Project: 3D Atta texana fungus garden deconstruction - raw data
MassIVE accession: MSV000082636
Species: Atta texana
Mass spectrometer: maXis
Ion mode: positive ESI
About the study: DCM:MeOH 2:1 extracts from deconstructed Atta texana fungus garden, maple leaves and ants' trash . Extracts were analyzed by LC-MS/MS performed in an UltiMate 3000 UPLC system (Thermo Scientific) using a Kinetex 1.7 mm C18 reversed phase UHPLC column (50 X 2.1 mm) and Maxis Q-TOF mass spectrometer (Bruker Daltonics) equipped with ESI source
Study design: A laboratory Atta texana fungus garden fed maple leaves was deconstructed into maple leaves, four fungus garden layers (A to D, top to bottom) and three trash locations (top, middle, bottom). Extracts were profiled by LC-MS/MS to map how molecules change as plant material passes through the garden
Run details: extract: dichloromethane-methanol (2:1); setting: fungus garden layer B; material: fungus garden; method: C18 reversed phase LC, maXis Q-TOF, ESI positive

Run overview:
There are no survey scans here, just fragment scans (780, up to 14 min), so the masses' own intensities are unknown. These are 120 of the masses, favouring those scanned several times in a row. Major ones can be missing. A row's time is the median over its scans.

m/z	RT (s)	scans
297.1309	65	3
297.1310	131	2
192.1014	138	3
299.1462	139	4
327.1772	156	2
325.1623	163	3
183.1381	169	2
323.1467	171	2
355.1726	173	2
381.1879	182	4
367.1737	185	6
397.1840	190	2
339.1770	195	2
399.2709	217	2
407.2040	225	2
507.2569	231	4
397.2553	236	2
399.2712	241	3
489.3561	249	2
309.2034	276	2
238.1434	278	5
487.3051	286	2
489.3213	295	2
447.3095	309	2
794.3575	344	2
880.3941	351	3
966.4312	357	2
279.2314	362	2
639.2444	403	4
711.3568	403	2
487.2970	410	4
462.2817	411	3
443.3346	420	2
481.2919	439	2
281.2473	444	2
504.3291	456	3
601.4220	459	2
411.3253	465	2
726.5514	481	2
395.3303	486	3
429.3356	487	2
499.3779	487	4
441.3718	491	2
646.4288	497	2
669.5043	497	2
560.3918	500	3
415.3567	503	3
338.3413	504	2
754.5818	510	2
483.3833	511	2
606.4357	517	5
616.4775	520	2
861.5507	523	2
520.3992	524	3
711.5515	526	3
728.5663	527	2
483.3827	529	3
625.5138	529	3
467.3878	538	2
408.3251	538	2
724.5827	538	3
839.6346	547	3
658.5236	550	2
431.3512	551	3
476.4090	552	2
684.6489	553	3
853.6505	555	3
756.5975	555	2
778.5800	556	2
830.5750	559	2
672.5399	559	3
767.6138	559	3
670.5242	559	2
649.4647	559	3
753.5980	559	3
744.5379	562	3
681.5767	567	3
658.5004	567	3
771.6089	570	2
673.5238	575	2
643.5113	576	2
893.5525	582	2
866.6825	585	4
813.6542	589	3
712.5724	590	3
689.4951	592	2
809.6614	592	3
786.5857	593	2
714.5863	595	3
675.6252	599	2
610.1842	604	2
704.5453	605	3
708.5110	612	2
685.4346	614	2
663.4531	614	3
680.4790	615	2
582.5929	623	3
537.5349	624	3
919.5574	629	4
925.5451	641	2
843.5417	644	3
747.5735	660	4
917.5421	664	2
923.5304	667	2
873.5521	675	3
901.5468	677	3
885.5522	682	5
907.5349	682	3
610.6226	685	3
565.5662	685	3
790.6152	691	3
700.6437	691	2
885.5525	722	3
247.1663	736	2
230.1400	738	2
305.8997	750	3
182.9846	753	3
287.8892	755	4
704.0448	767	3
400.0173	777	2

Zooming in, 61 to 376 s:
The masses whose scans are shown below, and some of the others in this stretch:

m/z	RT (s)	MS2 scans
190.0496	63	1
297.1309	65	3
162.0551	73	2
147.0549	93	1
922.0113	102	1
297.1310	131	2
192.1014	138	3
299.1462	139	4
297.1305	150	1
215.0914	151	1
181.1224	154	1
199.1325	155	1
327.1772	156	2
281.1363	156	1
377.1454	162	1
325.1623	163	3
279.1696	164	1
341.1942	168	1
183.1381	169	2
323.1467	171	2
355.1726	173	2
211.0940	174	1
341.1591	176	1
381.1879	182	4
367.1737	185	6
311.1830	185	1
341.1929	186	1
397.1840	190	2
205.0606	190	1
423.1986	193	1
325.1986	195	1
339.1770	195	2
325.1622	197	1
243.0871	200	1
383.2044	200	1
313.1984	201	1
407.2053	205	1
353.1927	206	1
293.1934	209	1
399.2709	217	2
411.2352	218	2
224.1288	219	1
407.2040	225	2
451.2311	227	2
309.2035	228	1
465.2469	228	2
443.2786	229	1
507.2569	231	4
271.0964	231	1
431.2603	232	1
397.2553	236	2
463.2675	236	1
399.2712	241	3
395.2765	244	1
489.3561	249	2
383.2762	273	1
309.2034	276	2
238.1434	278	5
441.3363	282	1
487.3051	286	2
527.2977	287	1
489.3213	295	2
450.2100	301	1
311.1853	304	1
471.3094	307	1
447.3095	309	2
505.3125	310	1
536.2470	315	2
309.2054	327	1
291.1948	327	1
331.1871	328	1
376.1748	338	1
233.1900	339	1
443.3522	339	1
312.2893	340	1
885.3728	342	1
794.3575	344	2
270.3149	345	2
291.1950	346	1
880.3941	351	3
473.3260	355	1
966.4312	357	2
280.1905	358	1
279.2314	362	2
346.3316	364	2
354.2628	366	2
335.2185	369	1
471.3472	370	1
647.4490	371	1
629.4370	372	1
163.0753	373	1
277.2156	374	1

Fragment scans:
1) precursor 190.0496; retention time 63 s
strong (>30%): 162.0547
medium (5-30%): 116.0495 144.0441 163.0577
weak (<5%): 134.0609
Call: [M+H]+ of C10H7NO3, probably Kynurenic acid, O=C(O)c1cc(=O)c2ccccc2[nH]1. (p = 0.80). Likely class: Quinolines and derivatives.
Candidates for C10H7NO3 [M+H]+, with the chance of each: Kynurenic acid, O=C(O)c1cc(=O)c2ccccc2[nH]1, p=80% | 8-hydroxy-2-quinolinecarboxylic acid, O=C(O)c1ccc2cccc(O)c2n1, p=5% | not listed, p=15%
Annotated peaks: 116.0495 = C8H6N+ loss of C2H2O3 | 144.0441 = C9H6NO+ loss of CH2O2 | 162.0547 = C9H8NO2+ loss of CO

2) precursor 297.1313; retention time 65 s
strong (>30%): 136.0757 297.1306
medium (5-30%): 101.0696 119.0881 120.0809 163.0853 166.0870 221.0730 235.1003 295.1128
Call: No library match. Formula: undetermined. Fragments with one fitting formula: 136.0757 C8H10NO+, 120.0809 C8H10N+. Possible markers: 136.0757 (tyrosine immonium), 120.0809 (phenylalanine immonium).

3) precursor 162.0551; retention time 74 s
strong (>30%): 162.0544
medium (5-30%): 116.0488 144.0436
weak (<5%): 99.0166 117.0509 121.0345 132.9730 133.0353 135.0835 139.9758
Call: Likely formula C9H7NO2 ([M+H]+, ion C9H8NO2+). This scan alone may not settle the call. (p = 0.88).
Candidates for C9H7NO2 [M+H]+, with the chance of each: 2,8-Quinolinediol, O=c1ccc2cccc(O)c2[nH]1, p=19% | Quinoline-4,8-diol, Oc1ccnc2c(O)cccc12, p=5% | not listed, p=76%
Annotated peaks: 116.0488 = C8H6N+ loss of CH2O2 | 144.0436 = C9H6NO+ loss of H2O | 162.0544 = C9H8NO2+ precursor

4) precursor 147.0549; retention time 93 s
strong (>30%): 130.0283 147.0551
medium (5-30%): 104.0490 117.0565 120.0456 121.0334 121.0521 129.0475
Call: Likely formula C8H6N2O ([M+H]+, ion C8H7N2O+). (p = 0.90).
Candidates for C8H6N2O [M+H]+, with the chance of each: 4-cyanobenzamide, N#Cc1ccc(C(N)=O)cc1, p=5% | 2H-phthalazin-1-one, O=c1[nH]ncc2ccccc12, p=4% | 4-quinazolinol, Oc1ncnc2ccccc12, p=4% | not listed, p=87%
Annotated peaks: 104.0490 = C7H6N+ loss of HNCO | 121.0521 = C7H7NO+• | 147.0551 = C8H7N2O+ precursor

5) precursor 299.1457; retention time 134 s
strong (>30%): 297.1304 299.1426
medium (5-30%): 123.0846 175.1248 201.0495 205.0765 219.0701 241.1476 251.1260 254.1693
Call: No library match. Formula: undetermined.

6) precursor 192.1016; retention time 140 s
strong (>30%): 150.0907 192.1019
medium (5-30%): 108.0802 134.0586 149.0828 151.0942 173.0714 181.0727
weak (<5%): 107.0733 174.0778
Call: The ion is C11H14NO2+. This scan alone may not settle the call. (p = 0.98).
Annotated peaks: 107.0733 = C7H9N+• | 108.0802 = C7H10N+ loss of C4H4O2 | 149.0828 = C9H11NO+• | 150.0907 = C9H12NO+ loss of C2H2O | 192.1019 = C11H14NO2+ precursor

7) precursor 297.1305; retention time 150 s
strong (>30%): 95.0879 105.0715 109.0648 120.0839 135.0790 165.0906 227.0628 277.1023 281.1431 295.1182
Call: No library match. Formula: undetermined. Neutral losses: C6H10O5 to 135.0790. Fragments with one fitting formula: 109.0648 C7H9O+.

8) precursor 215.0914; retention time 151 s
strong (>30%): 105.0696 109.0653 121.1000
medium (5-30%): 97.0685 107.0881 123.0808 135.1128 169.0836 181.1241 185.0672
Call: Ion formula probably C10H15O5+.

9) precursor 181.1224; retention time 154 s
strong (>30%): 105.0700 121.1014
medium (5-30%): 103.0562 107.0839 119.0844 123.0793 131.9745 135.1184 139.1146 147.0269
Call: Likely formula C11H16O2 ([M+H]+, ion C11H17O2+). This scan alone may not settle the call. (p = 0.74).
Annotated peaks: 105.0700 = C8H9+ loss of C3H8O2 | 121.1014 = C9H13+ loss of C2H4O2 | 123.0793 = C8H11O+ loss of C3H6O

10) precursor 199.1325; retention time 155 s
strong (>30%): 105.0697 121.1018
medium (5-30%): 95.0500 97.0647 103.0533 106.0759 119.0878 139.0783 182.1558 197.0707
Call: The ion is C11H19O3+. This scan alone may not settle the call. (p = 0.92).
Annotated peaks: 95.0500 = C6H7O+ loss of C5H12O2 | 97.0647 = C6H9O+ loss of C5H10O2 | 103.0533 = C8H7+ | 105.0697 = C8H9+ | 121.1018 = C9H13+ loss of C2H6O3

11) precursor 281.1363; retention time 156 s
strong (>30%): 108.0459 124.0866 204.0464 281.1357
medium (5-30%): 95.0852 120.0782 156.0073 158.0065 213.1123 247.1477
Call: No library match. Formula: undetermined. Neutral losses: H2S to 247.1477. Fragments with one fitting formula: 124.0866 C6H10N3+, 95.0852 C7H11+.

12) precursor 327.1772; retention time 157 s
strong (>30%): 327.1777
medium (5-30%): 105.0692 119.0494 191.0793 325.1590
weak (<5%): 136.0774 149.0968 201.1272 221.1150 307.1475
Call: Ion formula probably C16H24N4NaO2+. This scan alone may not settle the call.

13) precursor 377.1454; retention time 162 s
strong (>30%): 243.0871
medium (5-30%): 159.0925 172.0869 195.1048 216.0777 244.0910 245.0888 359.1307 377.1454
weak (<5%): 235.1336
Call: [M+H]+ of C17H20N4O6, probably Riboflavin, Cc1cc2nc3c(=O)[nH]c(=O)nc-3n(CC(O)C(O)C(O)CO)c2cc1C. (p = 0.89). Likely class: Pteridines and derivatives.
Candidates for C17H20N4O6 [M+H]+, with the chance of each: Riboflavin, Cc1cc2nc3c(=O)[nH]c(=O)nc-3n(CC(O)C(O)C(O)CO)c2cc1C, p=89% | not listed, p=11%
Annotated peaks: 159.0925 = C10H11N2+ | 172.0869 = C10H10N3+ | 235.1336 = C14H19O3+ loss of C3H2N4O3 | 377.1454 = C17H21N4O6+ precursor

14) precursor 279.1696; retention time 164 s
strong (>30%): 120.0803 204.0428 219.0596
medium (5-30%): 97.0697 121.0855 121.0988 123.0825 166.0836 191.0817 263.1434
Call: Ion formula probably C15H23N2O3+. Much of the strong signal is not assigned to this ion.

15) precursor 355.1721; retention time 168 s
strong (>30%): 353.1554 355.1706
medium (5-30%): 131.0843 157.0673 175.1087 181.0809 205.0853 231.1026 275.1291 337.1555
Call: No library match. Formula: undetermined. Neutral losses: C6H12O6 to 175.1087.

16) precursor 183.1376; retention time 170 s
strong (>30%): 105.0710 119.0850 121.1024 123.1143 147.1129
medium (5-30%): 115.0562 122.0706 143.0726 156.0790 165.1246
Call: Likely formula C11H18O2 ([M+H]+, ion C11H19O2+).

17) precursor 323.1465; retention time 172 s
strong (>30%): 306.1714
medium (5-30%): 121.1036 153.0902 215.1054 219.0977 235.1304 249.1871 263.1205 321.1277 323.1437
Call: Ion formula probably C15H24NaO6+. This scan alone may not settle the call. Much of the strong signal is not assigned to this ion.

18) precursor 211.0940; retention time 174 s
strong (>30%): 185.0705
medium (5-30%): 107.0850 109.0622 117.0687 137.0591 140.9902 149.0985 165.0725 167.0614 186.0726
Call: Ion formula probably C9H16NaO4+. This scan alone may not settle the call. Much of the strong signal is not assigned to this ion.

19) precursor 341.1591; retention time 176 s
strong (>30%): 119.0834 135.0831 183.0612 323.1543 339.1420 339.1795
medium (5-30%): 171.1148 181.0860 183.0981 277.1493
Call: Ion formula probably C17H25O7+.

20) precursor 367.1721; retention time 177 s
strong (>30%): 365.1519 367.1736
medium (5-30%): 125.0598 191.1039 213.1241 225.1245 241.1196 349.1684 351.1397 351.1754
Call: Ion formula probably C17H28NaO7+. This scan alone may not settle the call.

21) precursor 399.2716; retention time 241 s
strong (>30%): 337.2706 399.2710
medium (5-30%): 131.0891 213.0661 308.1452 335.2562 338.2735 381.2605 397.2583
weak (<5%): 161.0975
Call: Likely formula C20H40O6 ([M+Na]+, ion C20H40NaO6+). (p = 0.76).
Candidates for C20H40O6 [M+Na]+, with the chance of each: 3,6,8,11-Tetrahydroxy-16,17-dimethyloctadecanoic acid, CC(C)C(C)CCCCC(O)CCC(O)CC(O)CCC(O)CC(=O)O, p=5% | not listed, p=95%
Annotated peaks: 335.2562 = C19H36NaO3+ loss of CH2O2 + H2O | 337.2706 = C19H38NaO3+ loss of CH2O3 | 381.2605 = C20H38NaO5+ loss of H2O | 399.2710 = C20H40NaO6+ precursor

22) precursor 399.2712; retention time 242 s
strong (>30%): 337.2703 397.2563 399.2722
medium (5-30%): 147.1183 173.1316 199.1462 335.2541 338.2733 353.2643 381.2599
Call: Ion formula probably C20H40NaO6+. (p = 0.71).
Annotated peaks: 173.1316 = C13H17+ | 335.2541 = C19H36NaO3+ loss of CH2O2 + H2O | 337.2703 = C19H38NaO3+ loss of CH2O3 | 353.2643 = C19H38NaO4+ loss of CH2O2 | 381.2599 = C20H38NaO5+ loss of H2O | 399.2722 = C20H40NaO6+ precursor

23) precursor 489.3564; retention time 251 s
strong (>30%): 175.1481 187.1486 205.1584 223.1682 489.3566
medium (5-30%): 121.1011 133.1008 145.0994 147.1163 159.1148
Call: The ion is C30H49O5+. This scan alone may not settle the call. (p = 0.98).
Annotated peaks: 121.1011 = C9H13+ | 133.1008 = C10H13+ | 147.1163 = C11H15+ | 175.1481 = C13H19+ | 187.1486 = C14H19+ | 205.1584 = C14H21O+ | 223.1682 = C14H23O2+ | 489.3566 = C30H49O5+ precursor

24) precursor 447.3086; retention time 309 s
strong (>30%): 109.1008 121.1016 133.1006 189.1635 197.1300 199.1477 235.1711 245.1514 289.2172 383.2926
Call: The ion is C27H43O5+. (p = 0.96).
Annotated peaks: 109.1008 = C8H13+ | 121.1016 = C9H13+ | 133.1006 = C10H13+ | 189.1635 = C14H21+ | 199.1477 = C15H19+ | 289.2172 = C19H29O2+ loss of C8H14O3 | 383.2926 = C26H39O2+ loss of CH2O2 + H2O

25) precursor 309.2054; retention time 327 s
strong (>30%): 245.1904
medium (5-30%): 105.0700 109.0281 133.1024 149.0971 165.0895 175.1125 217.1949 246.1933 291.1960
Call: The ion is C18H29O4+. (p = 1.00).
Annotated peaks: 105.0700 = C8H9+ | 109.0281 = C6H5O2+ | 175.1125 = C12H15O+ loss of C6H14O3 | 217.1949 = C16H25+ loss of C2H4O4 | 245.1904 = C17H25O+ loss of CH2O2 + H2O | 291.1960 = C18H27O3+ loss of H2O

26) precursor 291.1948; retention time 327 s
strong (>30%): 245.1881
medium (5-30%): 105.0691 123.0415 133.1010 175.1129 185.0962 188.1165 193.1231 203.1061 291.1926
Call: Ion formula probably C18H27O3+.

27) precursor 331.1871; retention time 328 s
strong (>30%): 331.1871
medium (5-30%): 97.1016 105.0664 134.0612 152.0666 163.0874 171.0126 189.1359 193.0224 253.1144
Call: Ion formula probably C18H28NaO4+. This scan alone may not settle the call.

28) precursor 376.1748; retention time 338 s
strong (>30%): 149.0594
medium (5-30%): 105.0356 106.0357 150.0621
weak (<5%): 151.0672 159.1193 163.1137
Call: Ion formula probably C20H26NO6+. This scan alone may not settle the call. (p = 0.79).
Candidates for C20H22O6 [M+NH4]+, with the chance of each: Triethylene glycol dibenzoate, O=C(OCCOCCOCCOC(=O)c1ccccc1)c1ccccc1, p=31% | not listed, p=69%
Annotated peaks: 149.0594 = C9H9O2+

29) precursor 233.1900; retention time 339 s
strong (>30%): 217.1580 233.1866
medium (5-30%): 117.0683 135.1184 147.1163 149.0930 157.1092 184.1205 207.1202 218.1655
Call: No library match. Ranked ion formulas (unconfirmed): C16H25O+ 0.85. Under C16H25O+: fragment formulas: 217.1580 C15H21O+, 147.1163 C11H15+.

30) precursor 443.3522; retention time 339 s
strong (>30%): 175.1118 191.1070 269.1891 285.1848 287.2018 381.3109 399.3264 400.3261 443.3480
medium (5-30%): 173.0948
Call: The ion is C29H47O3+. (p = 1.00). Likely class: Steroids and steroid derivatives.
Annotated peaks: 175.1118 = C12H15O+ | 191.1070 = C12H15O2+ | 269.1891 = C19H25O+ loss of C10H22O2 | 285.1848 = C19H25O2+ loss of C10H22O | 287.2018 = C19H27O2+ loss of C10H20O | 399.3264 = C27H43O2+ loss of C2H4O | 443.3480 = C29H47O3+ precursor

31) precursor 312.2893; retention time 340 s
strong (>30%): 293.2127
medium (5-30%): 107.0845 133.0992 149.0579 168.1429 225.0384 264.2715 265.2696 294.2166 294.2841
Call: Ion formula probably C19H38NO2+. Much of the strong signal is not assigned to this ion.

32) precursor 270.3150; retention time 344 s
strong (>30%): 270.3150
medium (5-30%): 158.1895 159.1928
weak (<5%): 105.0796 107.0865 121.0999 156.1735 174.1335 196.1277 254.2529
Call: The ion is C18H40N+. (p = 0.95). Likely class: Organonitrogen compounds. This scan alone may not settle the call.
Annotated peaks: 158.1895 = C10H24N+ loss of C8H16 | 270.3150 = C18H40N+ precursor

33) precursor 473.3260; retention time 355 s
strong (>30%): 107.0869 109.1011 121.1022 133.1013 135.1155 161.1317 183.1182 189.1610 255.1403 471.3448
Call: Ion formula probably C29H45O5+.

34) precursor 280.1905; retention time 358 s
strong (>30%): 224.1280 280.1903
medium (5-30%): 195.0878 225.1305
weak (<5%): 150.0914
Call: Likely formula C16H25NO3 ([M+H]+, ion C16H26NO3+). (p = 0.97).
Annotated peaks: 150.0914 = C9H12NO+ loss of C7H14O2 | 224.1280 = C12H18NO3+ loss of C4H8 | 280.1903 = C16H26NO3+ precursor

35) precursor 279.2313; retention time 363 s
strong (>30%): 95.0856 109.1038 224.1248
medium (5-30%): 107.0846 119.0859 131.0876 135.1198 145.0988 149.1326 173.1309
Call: The ion is C18H31O2+. Much of the strong signal is not assigned to this ion.

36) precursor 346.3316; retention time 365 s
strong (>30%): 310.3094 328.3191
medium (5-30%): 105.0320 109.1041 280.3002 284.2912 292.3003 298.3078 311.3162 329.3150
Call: The ion is C20H44NO3+. This scan alone may not settle the call. (p = 0.96).
Annotated peaks: 280.3002 = C19H38N+ | 292.3003 = C20H38N+ loss of 3 H2O | 310.3094 = C20H40NO+ loss of 2 H2O | 328.3191 = C20H42NO2+ loss of H2O

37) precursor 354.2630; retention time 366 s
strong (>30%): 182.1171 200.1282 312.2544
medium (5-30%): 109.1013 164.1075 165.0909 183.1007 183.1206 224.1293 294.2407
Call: The ion is C20H36NO4+. (p = 1.00).
Annotated peaks: 109.1013 = C8H13+ | 164.1075 = C10H14NO+ loss of C10H22O3 | 165.0909 = C10H13O2+ loss of C10H23NO2 | 182.1171 = C10H16NO2+ loss of C10H20O2 | 183.1007 = C10H15O3+ loss of C10H21NO | 200.1282 = C10H18NO3+ loss of C10H18O | 312.2544 = C18H34NO3+ loss of C2H2O

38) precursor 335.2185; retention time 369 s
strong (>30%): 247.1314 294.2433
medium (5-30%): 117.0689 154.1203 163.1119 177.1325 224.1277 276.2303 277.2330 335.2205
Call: Ion formula probably C18H32NaO4+. (p = 0.50).
Annotated peaks: 117.0689 = C9H9+ | 163.1119 = C11H15O+ | 247.1314 = C13H20NaO3+ loss of C5H12O | 335.2205 = C18H32NaO4+ precursor

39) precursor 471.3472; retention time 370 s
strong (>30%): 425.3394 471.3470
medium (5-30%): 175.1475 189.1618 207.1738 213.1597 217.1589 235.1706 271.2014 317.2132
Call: The ion is C30H47O4+.

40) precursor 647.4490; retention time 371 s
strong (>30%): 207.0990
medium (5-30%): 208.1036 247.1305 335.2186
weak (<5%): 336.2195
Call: Ion formula probably C36H64NaO8+. (p = 0.59).
Annotated peaks: 207.0990 = C10H16NaO3+ | 247.1305 = C13H20NaO3+ | 335.2186 = C18H32NaO4+

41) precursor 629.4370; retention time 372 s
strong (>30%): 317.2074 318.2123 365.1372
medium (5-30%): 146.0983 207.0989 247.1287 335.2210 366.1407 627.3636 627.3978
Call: Ion formula probably C36H62NaO7+. This ion alone may not settle the call.

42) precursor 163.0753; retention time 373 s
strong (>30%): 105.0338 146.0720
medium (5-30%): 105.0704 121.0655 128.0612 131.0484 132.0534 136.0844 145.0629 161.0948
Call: [M+H]+ of C10H10O2, probably Benzoylacetone, CC(=O)CC(=O)c1ccccc1. (p = 0.75).
Candidates for C10H10O2 [M+H]+, with the chance of each: Benzoylacetone, CC(=O)CC(=O)c1ccccc1, p=75% | not listed, p=25%
Annotated peaks: 105.0338 = C7H5O+ benzoyl | 105.0704 = C8H9+ loss of C2H2O2 | 121.0655 = C8H9O+ loss of C2H2O | 128.0612 = C10H8+• | 131.0484 = C9H7O+ loss of CH4O | 146.0720 = C10H10O+•

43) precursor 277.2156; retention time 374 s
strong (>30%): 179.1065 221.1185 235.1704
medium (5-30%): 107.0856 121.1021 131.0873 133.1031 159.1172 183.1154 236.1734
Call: Ion formula probably C18H29O2+.

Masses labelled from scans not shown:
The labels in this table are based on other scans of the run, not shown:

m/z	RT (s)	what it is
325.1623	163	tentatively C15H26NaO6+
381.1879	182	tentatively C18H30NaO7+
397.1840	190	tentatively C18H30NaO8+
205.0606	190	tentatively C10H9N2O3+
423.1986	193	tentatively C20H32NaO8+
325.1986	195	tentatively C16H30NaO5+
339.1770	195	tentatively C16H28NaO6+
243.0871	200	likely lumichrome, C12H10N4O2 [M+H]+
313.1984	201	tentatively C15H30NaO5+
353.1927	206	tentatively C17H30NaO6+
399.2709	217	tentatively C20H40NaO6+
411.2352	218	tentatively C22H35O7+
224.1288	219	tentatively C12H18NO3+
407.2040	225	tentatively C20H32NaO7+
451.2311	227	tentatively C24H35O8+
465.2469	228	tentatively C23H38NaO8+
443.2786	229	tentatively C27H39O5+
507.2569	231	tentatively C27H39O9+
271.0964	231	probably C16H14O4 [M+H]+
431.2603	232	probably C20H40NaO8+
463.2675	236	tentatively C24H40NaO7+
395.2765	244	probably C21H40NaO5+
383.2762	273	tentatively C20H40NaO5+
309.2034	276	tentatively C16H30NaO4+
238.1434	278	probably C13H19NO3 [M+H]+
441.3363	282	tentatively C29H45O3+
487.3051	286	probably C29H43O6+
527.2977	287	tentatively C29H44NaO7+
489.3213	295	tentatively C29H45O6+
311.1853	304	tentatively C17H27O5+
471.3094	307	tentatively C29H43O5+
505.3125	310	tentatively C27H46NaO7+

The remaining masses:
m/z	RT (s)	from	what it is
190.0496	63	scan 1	likely Kynurenic acid, C10H7NO3 [M+H]+
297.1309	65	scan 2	unknown
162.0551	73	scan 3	probably C9H7NO2 [M+H]+
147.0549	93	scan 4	probably C8H6N2O [M+H]+
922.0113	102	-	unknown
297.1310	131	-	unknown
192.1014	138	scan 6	probably C11H14NO2+
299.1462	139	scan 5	unknown
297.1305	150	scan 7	unknown
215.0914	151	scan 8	tentatively C10H15O5+
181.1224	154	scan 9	probably C11H16O2 [M+H]+
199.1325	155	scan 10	probably C11H19O3+
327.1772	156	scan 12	tentatively C16H24N4NaO2+
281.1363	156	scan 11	unknown
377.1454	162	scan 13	likely Riboflavin, C17H20N4O6 [M+H]+
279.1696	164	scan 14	tentatively C15H23N2O3+ (the spectrum may be mixed)
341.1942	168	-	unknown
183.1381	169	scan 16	probably C11H18O2 [M+H]+
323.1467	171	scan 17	tentatively C15H24NaO6+ (the spectrum may be mixed)
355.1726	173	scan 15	unknown
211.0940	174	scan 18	tentatively C9H16NaO4+ (the spectrum may be mixed)
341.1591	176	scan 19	tentatively C17H25O7+
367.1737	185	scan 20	tentatively C17H28NaO7+
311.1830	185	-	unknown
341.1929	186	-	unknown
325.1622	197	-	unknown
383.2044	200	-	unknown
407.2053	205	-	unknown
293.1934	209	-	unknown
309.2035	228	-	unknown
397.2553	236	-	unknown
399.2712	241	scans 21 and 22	probably C20H40O6 [M+Na]+
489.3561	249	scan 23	probably C30H49O5+
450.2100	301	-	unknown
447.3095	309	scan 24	C27H43O5+
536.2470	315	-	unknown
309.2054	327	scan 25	C18H29O4+
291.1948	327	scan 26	tentatively C18H27O3+
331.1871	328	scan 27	tentatively C18H28NaO4+
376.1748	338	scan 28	tentatively C20H26NO6+
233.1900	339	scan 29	unknown
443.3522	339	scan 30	C29H47O3+
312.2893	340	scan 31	tentatively C19H38NO2+ (the spectrum may be mixed)
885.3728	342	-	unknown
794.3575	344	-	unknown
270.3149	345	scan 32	probably C18H40N+
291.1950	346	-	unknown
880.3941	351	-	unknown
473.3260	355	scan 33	tentatively C29H45O5+
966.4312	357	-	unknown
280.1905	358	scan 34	probably C16H25NO3 [M+H]+
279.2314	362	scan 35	probably C18H31O2+ (the spectrum may be mixed)
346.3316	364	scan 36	probably C20H44NO3+
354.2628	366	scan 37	C20H36NO4+
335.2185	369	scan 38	tentatively C18H32NaO4+
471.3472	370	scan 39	probably C30H47O4+
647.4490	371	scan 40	tentatively C36H64NaO8+
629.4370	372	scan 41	tentatively C36H62NaO7+
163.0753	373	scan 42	likely Benzoylacetone, C10H10O2 [M+H]+
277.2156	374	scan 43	tentatively C18H29O2+